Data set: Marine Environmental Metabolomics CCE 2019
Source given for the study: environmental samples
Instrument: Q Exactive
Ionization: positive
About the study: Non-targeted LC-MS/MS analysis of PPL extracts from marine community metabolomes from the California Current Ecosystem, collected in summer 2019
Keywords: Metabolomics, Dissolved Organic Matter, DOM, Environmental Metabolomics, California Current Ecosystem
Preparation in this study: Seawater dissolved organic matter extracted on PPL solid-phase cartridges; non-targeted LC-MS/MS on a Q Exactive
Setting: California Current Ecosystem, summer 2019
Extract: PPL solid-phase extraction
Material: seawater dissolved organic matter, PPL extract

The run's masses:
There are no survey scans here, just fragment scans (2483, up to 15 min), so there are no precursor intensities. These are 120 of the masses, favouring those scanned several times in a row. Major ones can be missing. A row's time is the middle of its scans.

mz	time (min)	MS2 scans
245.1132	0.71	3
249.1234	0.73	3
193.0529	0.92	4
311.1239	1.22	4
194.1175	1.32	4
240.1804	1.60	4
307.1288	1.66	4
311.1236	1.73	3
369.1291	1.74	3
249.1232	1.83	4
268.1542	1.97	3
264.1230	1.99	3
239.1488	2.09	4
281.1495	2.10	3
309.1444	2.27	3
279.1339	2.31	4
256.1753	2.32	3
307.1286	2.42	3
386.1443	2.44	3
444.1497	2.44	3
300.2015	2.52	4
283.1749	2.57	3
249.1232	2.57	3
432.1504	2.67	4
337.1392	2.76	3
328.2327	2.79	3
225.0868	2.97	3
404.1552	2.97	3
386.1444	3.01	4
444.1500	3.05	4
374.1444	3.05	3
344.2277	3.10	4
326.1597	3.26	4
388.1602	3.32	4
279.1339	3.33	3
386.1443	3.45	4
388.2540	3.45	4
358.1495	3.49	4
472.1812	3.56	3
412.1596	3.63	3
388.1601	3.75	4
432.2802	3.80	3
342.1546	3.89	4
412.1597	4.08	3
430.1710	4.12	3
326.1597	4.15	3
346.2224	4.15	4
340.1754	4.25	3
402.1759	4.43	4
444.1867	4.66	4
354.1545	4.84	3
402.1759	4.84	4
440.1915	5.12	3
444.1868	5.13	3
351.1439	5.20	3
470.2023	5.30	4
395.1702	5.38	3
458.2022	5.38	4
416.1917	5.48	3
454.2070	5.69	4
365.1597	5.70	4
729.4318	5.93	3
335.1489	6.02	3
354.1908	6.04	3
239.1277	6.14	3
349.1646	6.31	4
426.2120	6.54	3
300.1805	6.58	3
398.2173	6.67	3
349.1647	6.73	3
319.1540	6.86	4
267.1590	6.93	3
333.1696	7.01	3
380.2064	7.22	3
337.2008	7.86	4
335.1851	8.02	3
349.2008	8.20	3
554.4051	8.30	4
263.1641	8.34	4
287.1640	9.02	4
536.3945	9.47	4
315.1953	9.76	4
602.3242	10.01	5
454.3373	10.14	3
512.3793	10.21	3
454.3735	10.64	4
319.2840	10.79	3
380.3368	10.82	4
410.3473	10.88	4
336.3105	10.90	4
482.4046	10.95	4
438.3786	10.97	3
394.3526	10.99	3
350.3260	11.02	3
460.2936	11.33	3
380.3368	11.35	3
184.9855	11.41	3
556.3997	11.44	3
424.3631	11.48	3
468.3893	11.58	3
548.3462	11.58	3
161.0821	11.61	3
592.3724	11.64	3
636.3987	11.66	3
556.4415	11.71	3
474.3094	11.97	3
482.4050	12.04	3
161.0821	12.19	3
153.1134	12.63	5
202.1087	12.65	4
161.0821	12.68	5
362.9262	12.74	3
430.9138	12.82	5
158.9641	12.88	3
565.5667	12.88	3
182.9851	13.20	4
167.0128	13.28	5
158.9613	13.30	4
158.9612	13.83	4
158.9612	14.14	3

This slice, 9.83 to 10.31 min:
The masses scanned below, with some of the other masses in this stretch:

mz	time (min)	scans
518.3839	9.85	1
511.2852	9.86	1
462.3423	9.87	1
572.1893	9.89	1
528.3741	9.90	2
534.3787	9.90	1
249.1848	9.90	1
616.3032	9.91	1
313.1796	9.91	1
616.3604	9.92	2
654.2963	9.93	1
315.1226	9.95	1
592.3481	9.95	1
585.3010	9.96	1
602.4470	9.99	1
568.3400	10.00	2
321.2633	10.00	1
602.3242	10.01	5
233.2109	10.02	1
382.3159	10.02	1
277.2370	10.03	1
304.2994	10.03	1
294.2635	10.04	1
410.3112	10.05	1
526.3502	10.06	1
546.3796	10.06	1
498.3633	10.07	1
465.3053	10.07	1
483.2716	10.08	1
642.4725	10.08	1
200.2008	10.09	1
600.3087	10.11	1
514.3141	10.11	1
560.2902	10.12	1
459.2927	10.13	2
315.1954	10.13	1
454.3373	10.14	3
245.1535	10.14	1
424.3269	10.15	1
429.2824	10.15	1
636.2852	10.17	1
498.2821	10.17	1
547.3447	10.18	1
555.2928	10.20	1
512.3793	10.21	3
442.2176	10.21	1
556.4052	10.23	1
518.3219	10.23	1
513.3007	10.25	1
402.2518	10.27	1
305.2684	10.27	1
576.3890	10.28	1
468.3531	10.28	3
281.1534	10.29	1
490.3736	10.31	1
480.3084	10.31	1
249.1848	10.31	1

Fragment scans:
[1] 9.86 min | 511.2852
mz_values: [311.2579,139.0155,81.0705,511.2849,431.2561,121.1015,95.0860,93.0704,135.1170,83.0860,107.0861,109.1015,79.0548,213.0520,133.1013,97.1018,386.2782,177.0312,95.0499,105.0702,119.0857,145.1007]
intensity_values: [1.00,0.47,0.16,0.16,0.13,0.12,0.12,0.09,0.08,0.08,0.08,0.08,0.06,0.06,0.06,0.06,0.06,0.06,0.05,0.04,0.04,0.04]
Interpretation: Small ions: 135.1170 C10H15+, 121.1015 C9H13+, 109.1015 C8H13+, 107.0861 C8H11+, 97.1018 C7H13+, 95.0860 C7H11+, 95.0499 C6H7O+, 93.0704 C7H9+, 83.0860 C6H11+, 81.0705 C6H9+, 79.0548 C6H7+.

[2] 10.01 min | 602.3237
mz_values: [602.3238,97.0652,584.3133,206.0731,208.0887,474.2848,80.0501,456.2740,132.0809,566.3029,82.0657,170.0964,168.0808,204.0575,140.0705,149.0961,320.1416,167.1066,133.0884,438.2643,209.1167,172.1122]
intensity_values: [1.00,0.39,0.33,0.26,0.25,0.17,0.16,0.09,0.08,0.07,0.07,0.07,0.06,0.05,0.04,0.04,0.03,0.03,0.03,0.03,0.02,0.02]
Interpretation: Precursor loses H2O to 584.3133, 2 H2O to 566.3029. Formula candidates: C33H49NO7P+ 0.89. The first would be C33H48NO7P as [M+H]+. Assuming C33H49NO7P+: fragments: 584.3133 C33H47NO6P+, 566.3029 C33H45NO5P+, 438.2643 C27H36NO4+, 320.1416 C17H23NO3P+, 172.1122 C12H14N+, 170.0964 C12H12N+, 168.0808 C12H10N+, 167.1066 C10H15O2+, 149.0961 C10H13O+, 140.0705 C7H10NO2+, 132.0809 C9H10N+, 97.0652 C6H9O+, 82.0657 C5H8N+, 80.0501 C5H6N+.

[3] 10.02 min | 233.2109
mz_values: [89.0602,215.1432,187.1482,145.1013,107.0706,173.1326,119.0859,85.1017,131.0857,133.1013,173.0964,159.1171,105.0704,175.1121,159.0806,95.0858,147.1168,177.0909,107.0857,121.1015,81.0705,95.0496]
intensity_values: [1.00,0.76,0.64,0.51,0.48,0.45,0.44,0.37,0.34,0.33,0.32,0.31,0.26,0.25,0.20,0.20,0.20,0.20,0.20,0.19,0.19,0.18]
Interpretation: [M+H]+ of C13H28O3; a weak lead is 2-(2-nonoxyethoxy)ethanol, CCCCCCCCCOCCOCCO or something close to it.

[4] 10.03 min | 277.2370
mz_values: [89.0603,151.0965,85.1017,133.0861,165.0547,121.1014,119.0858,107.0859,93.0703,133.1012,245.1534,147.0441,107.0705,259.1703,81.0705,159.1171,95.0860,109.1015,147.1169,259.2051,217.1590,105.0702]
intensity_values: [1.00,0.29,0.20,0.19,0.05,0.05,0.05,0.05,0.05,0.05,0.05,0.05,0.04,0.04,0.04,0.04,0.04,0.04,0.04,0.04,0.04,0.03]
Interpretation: Tentatively 2-[2-(2-nonoxyethoxy)ethoxy]ethanol, CCCCCCCCCOCCOCCOCCO (C15H32O4, [M+H]+).
Peak formulas, by exact mass:
  81.0705: C6H9+
  85.1017: C6H13+
  93.0703: C7H9+
  95.0860: C7H11+
  107.0705: C4H11O3+
  107.0859: C8H11+
  109.1015: C8H13+
  119.0858: C9H11+
  121.1014: C9H13+
  151.0965: C6H15O4+
Structure candidates for C15H32O4 [M+H]+, most likely first:
  2-[2-(2-nonoxyethoxy)ethoxy]ethanol, CCCCCCCCCOCCOCCOCCO (0.57)
  none of these (0.43)

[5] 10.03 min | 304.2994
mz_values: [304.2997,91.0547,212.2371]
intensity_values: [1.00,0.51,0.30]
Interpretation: Benzododecinium, CCCCCCCCCCCC[N+](C)(C)Cc1ccccc1 or a close isomer (C21H38N, [M]+).
Peak formulas, by exact mass:
  91.0547: C7H7+
  212.2371: C14H30N+ loss of C7H8
  304.2997: C21H38N+ (precursor)

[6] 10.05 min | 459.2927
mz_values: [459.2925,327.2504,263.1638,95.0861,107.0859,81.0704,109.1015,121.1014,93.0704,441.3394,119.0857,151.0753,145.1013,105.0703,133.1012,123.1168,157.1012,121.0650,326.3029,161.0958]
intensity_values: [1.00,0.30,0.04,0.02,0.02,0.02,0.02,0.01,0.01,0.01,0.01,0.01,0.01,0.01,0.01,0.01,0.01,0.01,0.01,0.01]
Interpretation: Ion formula probably C22H44NaO8+.
Peak formulas, by exact mass:
  81.0704: C6H9+
  93.0704: C7H9+
  95.0861: C7H11+
  107.0859: C8H11+
  109.1015: C8H13+
  119.0857: C9H11+
  121.1014: C9H13+
  327.2504: C17H36NaO4+
  459.2925: C22H44NaO8+ (precursor)
Structure candidates for C22H44O8 [M+Na]+, most likely first:
  CCCCCCCCCCCCCCOCC(COO)OC1OCC(O)C(O)C1O (0.18)
  none of these (0.82)

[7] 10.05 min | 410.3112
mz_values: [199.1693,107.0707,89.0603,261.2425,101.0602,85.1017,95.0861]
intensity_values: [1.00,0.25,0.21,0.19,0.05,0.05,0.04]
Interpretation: Ion formula probably C20H44NO7+.
Peak formulas, by exact mass:
  85.1017: C6H13+
  89.0603: C4H9O2+
  101.0602: C5H9O2+
  107.0707: C4H11O3+
  199.1693: C12H23O2+
  261.2425: C15H33O3+

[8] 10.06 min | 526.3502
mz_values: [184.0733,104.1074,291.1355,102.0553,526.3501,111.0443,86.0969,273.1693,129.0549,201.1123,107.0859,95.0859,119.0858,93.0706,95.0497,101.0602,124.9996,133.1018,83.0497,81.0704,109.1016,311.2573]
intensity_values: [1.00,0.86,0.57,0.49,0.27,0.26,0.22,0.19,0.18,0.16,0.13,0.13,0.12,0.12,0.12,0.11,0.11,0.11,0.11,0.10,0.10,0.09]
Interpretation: A weak lead: LPC 17:0;O, C25H52NO8P, [M+H]+.
Peak formulas, by exact mass:
  81.0704: C6H9+
  83.0497: C5H7O+
  86.0969: C5H12N+
  93.0706: C7H9+
  95.0497: C6H7O+
  95.0859: C7H11+
  101.0602: C5H9O2+
  102.0553: C4H8NO2+
  104.1074: C5H14NO+
  107.0859: C8H11+
  109.1016: C8H13+
  111.0443: C6H7O2+
  119.0858: C9H11+
  124.9996: C2H6O4P+
  129.0549: C6H9O3+
  184.0733: C5H15NO4P+
  201.1123: C10H17O4+
  273.1693: C14H25O5+
  526.3501: C25H53NO8P+ (precursor)

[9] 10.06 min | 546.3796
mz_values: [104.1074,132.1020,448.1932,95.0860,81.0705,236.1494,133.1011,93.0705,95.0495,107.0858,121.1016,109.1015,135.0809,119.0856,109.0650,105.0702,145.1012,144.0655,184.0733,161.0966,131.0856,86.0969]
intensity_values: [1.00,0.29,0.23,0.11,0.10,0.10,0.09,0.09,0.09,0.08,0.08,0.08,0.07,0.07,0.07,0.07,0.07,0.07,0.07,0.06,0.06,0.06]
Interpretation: Composition C32H52NO6+; not identified further. A better scan would help confirm this.
Peak formulas, by exact mass:
  81.0705: C6H9+
  86.0969: C5H12N+
  93.0705: C7H9+
  95.0495: C6H7O+
  95.0860: C7H11+
  104.1074: C5H14NO+
  105.0702: C8H9+
  107.0858: C8H11+
  109.0650: C7H9O+
  109.1015: C8H13+
  119.0856: C9H11+
  121.1016: C9H13+
  131.0856: C10H11+
  132.1020: C6H14NO2+
  135.0809: C9H11O+
  144.0655: C6H10NO3+
  161.0966: C11H13O+
  236.1494: C10H22NO5+

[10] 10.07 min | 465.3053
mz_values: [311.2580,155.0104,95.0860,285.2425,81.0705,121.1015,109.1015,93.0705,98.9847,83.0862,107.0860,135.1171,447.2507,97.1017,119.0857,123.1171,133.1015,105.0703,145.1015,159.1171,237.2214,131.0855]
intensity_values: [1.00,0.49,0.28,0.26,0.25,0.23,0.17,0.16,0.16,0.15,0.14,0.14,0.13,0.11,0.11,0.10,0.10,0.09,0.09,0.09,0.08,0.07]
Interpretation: Ion formula probably C26H42NO6+. What was isolated is the M+1 isotope of that ion.

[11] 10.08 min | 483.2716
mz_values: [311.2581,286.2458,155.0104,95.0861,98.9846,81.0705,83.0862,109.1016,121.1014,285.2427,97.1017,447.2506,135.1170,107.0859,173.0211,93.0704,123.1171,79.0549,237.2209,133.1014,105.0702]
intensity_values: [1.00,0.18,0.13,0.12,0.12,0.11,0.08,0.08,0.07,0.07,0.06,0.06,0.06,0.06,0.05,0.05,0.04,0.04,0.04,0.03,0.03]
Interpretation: Ion C22H44O9P+, likely [M+H]+ of C22H43O9P; structure open. Class: Glycerophospholipids.
Peak formulas, by exact mass:
  81.0705: C6H9+
  83.0862: C6H11+
  93.0704: C7H9+
  95.0861: C7H11+
  97.1017: C7H13+
  98.9846: H4O4P+
  107.0859: C8H11+
  109.1016: C8H13+
  121.1014: C9H13+
  123.1171: C9H15+
  135.1170: C10H15+
  155.0104: C3H8O5P+
  173.0211: C3H10O6P+
  285.2427: C17H33O3+
  311.2581: C19H35O3+
  447.2506: C22H40O7P+ loss of 2 H2O

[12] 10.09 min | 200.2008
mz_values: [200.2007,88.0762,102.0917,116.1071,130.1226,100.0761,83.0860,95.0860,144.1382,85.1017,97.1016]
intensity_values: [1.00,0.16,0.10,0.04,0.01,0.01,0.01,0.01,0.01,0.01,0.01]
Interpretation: Likely Dodecanamide, CCCCCCCCCCCC(N)=O or a close isomer (C12H25NO, [M+H]+).
Peak formulas, by exact mass:
  83.0860: C6H11+
  88.0762: C4H10NO+
  100.0761: C5H10NO+
  102.0917: C5H12NO+ loss of C7H14
  116.1071: C6H14NO+ loss of C6H12
  130.1226: C7H16NO+ loss of C5H10
  200.2007: C12H26NO+ (precursor)

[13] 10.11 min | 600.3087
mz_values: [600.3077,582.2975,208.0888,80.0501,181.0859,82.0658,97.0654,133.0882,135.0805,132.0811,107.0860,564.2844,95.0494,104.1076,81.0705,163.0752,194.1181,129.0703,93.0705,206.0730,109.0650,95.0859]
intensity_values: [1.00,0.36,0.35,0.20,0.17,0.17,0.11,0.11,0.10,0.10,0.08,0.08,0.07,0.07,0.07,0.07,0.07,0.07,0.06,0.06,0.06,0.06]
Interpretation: Small ions: 135.0805 C9H11O+, 132.0811 C9H10N+, 129.0703 C10H9+, 109.0650 C7H9O+, 107.0860 C8H11+, 104.1076 C5H14NO+, 97.0654 C6H9O+, 95.0859 C7H11+, 95.0494 C6H7O+, 93.0705 C7H9+, 82.0658 C5H8N+, 81.0705 C6H9+, 80.0501 C5H6N+.

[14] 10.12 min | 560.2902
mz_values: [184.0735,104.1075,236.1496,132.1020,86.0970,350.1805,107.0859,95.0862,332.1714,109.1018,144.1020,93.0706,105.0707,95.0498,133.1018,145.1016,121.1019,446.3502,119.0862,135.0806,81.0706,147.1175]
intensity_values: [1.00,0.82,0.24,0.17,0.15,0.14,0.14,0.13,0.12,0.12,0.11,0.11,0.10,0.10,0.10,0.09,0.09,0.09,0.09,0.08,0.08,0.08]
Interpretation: Small ions: 147.1175 C11H15+, 144.1020 C7H14NO2+, 135.0806 C9H11O+, 132.1020 C6H14NO2+, 121.1019 C9H13+, 119.0862 C9H11+, 109.1018 C8H13+, 107.0859 C8H11+, 105.0707 C8H9+, 104.1075 C5H14NO+, 95.0862 C7H11+, 95.0498 C6H7O+, 93.0706 C7H9+, 86.0970 C5H12N+, 81.0706 C6H9+.

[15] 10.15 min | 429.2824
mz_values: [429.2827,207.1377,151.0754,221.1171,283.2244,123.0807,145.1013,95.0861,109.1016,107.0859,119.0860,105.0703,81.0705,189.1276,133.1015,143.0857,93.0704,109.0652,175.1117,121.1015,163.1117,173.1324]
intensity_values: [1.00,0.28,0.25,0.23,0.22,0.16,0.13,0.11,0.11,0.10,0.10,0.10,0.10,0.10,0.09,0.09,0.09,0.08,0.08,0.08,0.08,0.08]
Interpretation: Ion C21H42NaO7+, likely [M+Na]+ of C21H42O7; structure open. Another ion of the same compound would help confirm this.
Peak formulas, by exact mass:
  81.0705: C6H9+
  93.0704: C7H9+
  95.0861: C7H11+
  105.0703: C8H9+
  107.0859: C8H11+
  109.0652: C7H9O+
  109.1016: C8H13+
  119.0860: C9H11+
  121.1015: C9H13+
  123.0807: C8H11O+
  143.0857: C11H11+
  151.0754: C9H11O2+
  163.1117: C11H15O+
  173.1324: C13H17+
  175.1117: C12H15O+
  189.1276: C13H17O+
  207.1377: C13H19O2+
  221.1171: C13H17O3+
  283.2244: C15H32NaO3+
  429.2827: C21H42NaO7+ (precursor)

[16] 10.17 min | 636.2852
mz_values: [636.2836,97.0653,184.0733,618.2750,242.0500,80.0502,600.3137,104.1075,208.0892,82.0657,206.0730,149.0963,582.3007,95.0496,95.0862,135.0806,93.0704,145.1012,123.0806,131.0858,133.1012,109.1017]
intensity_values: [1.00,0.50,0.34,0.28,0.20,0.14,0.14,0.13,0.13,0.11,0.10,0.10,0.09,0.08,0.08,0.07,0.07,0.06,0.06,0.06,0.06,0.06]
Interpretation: Precursor loses H2O to 618.2750. Small ions: 149.0963 C10H13O+, 135.0806 C9H11O+, 131.0858 C10H11+, 123.0806 C8H11O+, 109.1017 C8H13+, 104.1075 C5H14NO+, 97.0653 C6H9O+, 95.0862 C7H11+, 95.0496 C6H7O+, 93.0704 C7H9+, 82.0657 C5H8N+, 80.0502 C5H6N+.

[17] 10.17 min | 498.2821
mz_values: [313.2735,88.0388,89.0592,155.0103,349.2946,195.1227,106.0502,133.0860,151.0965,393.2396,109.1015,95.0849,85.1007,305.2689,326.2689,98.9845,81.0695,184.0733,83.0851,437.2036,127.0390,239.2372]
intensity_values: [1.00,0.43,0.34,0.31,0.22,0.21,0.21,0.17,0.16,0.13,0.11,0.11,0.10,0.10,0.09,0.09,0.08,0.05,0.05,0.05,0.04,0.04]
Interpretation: A weak lead: LPS 16:0, C22H44NO9P, [M+H]+.
Peak formulas, by exact mass:
  81.0695: C6H9+
  83.0851: C6H11+
  85.1007: C6H13+
  88.0388: C3H6NO2+
  89.0592: C4H9O2+
  95.0849: C7H11+
  98.9845: H4O4P+
  106.0502: C3H8NO3+
  109.1015: C8H13+
  127.0390: C6H7O3+
  151.0965: C6H15O4+
  155.0103: C3H8O5P+
  184.0733: C5H15NO4P+
  195.1227: C8H19O5+
  305.2689: C17H37O4+
  313.2735: C19H37O3+
  326.2689: C19H36NO3+
  349.2946: C19H41O5+
  393.2396: C19H38O6P+

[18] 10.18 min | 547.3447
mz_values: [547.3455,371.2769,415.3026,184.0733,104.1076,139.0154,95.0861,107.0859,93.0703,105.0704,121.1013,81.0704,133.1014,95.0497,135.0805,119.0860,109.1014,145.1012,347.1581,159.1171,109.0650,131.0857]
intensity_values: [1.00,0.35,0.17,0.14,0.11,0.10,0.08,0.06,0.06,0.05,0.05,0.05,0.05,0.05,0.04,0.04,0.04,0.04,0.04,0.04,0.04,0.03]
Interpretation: Precursor loses C5H8O4 to 415.3026. Small ions: 159.1171 C12H15+, 135.0805 C9H11O+, 131.0857 C10H11+, 121.1013 C9H13+, 119.0860 C9H11+, 109.1014 C8H13+, 109.0650 C7H9O+, 107.0859 C8H11+, 105.0704 C8H9+, 104.1076 C5H14NO+, 95.0861 C7H11+, 95.0497 C6H7O+, 93.0703 C7H9+, 81.0704 C6H9+.

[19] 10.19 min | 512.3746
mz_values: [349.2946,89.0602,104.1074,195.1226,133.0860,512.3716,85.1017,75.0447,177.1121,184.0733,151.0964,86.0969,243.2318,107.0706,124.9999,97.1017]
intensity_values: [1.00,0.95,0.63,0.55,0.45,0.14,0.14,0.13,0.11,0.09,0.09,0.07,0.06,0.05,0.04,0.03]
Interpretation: Small ions: 107.0706 C4H11O3+, 104.1074 C5H14NO+, 89.0602 C4H9O2+, 86.0969 C5H12N+, 85.1017 C6H13+, 75.0447 C3H7O2+.

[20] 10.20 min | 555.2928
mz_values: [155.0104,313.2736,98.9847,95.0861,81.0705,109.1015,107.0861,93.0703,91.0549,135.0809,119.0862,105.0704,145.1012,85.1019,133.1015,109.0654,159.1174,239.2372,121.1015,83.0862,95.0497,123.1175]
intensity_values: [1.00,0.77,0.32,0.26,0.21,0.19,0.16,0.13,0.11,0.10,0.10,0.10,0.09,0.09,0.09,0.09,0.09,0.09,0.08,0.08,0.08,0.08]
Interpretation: Ion formula probably C30H44NaO8+.
Peak formulas, by exact mass:
  81.0705: C6H9+
  83.0862: C6H11+
  85.1019: C6H13+
  91.0549: C7H7+
  93.0703: C7H9+
  95.0497: C6H7O+
  95.0861: C7H11+
  105.0704: C8H9+
  107.0861: C8H11+
  109.0654: C7H9O+
  109.1015: C8H13+
  119.0862: C9H11+
  121.1015: C9H13+
  123.1175: C9H15+
  135.0809: C9H11O+
  159.1174: C12H15+
  239.2372: C16H31O+
  313.2736: C19H37O3+

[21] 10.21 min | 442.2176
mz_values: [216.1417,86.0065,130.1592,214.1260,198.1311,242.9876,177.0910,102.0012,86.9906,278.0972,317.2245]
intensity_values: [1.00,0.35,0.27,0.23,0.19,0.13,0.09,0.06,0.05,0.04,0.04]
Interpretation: Small ions: 130.1592 C8H20N+. Formula candidates: C22H37NO4PS+ 0.12.

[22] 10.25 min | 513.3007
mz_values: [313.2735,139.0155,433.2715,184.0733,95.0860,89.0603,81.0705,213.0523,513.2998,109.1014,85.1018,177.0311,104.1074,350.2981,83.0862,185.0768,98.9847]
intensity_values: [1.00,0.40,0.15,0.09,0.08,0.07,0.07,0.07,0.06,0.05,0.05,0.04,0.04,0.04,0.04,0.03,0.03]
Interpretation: Small ions: 109.1014 C8H13+, 95.0860 C7H11+, 89.0603 C4H9O2+, 85.1018 C6H13+, 81.0705 C6H9+.

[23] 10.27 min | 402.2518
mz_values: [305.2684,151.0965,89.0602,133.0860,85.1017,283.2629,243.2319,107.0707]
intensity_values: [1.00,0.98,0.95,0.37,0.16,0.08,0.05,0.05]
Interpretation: Ion C17H40NO7S+, likely [M+NH4]+ of C17H36O7S; structure open.
Peak formulas, by exact mass:
  85.1017: C6H13+
  89.0602: C4H9O2+
  107.0707: C4H11O3+
  151.0965: C6H15O4+
  243.2319: C15H31O2+
  305.2684: C17H37O4+ loss of H3NO3S
Structure candidates for C17H36O7S [M+NH4]+, most likely first:
  2-[2-(2-undecoxyethoxy)ethoxy]ethyl hydrogen sulfate, CCCCCCCCCCCOCCOCCOCCOS(=O)(=O)O (0.38)
  none of these (0.62)

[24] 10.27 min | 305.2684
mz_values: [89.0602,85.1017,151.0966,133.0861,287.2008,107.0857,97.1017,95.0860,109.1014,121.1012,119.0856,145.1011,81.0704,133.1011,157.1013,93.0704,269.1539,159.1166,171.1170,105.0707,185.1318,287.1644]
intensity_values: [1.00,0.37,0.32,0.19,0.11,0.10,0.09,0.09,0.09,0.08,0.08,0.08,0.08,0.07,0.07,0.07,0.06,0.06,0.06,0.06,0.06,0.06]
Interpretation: [M+H]+ of C17H36O4; a weak lead is 2-[2-(2-undecoxyethoxy)ethoxy]ethanol, CCCCCCCCCCCOCCOCCOCCO or something close to it.
Peak formulas, by exact mass:
  81.0704: C6H9+
  85.1017: C6H13+
  93.0704: C7H9+
  95.0860: C7H11+
  97.1017: C7H13+
  105.0707: C8H9+
  107.0857: C8H11+
  109.1014: C8H13+
  119.0856: C9H11+
  121.1012: C9H13+
  151.0966: C6H15O4+

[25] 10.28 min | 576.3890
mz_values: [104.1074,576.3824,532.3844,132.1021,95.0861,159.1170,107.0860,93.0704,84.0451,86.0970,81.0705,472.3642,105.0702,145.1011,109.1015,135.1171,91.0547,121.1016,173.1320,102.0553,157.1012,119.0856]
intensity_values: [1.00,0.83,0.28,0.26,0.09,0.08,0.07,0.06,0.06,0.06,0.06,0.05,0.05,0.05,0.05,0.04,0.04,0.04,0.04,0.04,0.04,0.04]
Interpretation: Formula candidates: C33H54NO7+ 0.81. Assuming C33H54NO7+: assigned product ions: 472.3642 C26H50NO6+, 159.1170 C12H15+, 135.1171 C10H15+, 132.1021 C6H14NO2+, 121.1016 C9H13+, 109.1015 C8H13+, 107.0860 C8H11+, 105.0702 C8H9+, 104.1074 C5H14NO+, 95.0861 C7H11+, 93.0704 C7H9+, 91.0547 C7H7+, 86.0970 C5H12N+, 84.0451 C4H6NO+, 81.0705 C6H9+.

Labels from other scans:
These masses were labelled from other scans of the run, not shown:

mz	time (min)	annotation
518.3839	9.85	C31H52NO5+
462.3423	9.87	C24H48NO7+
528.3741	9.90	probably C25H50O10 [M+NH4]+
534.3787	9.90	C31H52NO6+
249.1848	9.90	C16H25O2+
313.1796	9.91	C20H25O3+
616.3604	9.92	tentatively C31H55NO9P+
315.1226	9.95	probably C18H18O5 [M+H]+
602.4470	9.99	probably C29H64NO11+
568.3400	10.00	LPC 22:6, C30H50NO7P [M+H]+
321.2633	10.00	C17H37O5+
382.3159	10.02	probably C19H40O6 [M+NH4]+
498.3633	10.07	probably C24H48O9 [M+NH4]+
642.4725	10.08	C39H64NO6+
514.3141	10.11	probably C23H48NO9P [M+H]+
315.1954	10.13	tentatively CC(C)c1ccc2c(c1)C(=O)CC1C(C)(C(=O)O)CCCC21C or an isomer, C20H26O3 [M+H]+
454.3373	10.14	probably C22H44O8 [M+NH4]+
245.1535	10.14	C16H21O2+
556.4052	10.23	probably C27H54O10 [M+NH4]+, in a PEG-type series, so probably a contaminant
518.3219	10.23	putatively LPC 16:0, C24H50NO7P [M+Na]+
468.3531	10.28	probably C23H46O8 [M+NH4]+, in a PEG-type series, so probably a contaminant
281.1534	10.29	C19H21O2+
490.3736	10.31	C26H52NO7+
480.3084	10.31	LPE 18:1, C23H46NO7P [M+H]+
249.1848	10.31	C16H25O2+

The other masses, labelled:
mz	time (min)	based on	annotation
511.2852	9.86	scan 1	unlabelled
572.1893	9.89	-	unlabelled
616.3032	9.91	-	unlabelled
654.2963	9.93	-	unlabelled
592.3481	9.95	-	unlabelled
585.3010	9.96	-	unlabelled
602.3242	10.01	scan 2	unlabelled
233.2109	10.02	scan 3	tentatively 2-(2-nonoxyethoxy)ethanol or an isomer, C13H28O3 [M+H]+, usually a lab contaminant
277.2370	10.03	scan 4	tentatively 2-[2-(2-nonoxyethoxy)ethoxy]ethanol, C15H32O4 [M+H]+, usually a lab contaminant
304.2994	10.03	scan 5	Benzododecinium or an isomer, C21H38N [M]+, usually a lab contaminant
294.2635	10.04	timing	probably [M+NH4]+ of the molecule that gives 277.2370 (tentatively 2-[2-(2-nonoxyethoxy)ethoxy]ethanol), usually a lab contaminant
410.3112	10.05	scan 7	tentatively C20H44NO7+
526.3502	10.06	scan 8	tentatively LPC 17:0;O, C25H52NO8P [M+H]+
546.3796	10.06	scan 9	probably C32H52NO6+
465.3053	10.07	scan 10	perhaps an isotope peak of C26H42NO6+
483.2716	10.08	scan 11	probably C22H43O9P [M+H]+
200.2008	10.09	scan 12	likely Dodecanamide or an isomer, C12H25NO [M+H]+, usually a lab contaminant
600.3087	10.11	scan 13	unlabelled
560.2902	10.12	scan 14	unlabelled
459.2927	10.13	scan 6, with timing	probably [M+Na]+ of the molecule that gives 454.3373 (C22H44O8)
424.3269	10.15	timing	probably [M+NH4]+ of the molecule that gives 429.2824 (C21H42O7)
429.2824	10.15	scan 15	probably C21H42O7 [M+Na]+
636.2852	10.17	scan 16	unlabelled
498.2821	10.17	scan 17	tentatively LPS 16:0, C22H44NO9P [M+H]+
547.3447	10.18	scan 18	unlabelled
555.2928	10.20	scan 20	tentatively C30H44NaO8+
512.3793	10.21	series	probably an ethoxylated polymer, in a series with steps of C2H4O
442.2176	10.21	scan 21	unlabelled
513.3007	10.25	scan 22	unlabelled
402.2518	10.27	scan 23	probably C17H36O7S [M+NH4]+
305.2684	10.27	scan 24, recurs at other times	tentatively 2-[2-(2-undecoxyethoxy)ethoxy]ethanol or an isomer, C17H36O4 [M+H]+, usually a lab contaminant (perhaps background, or a peak's tail)
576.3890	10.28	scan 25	unlabelled

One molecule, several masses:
- At 10.03 min, 2 masses probably come from one molecule, tentatively 2-[2-(2-nonoxyethoxy)ethoxy]ethanol (C15H32O4), usually a lab contaminant: 277.2370 [M+H]+ and 294.2635 [M+NH4]+.
- At 10.14 min, 2 masses probably come from one molecule, C22H44O8: 454.3373 [M+NH4]+ and 459.2927 [M+Na]+.
- At 10.15 min, 2 masses probably come from one molecule, C21H42O7: 429.2824 [M+Na]+ and 424.3269 [M+NH4]+.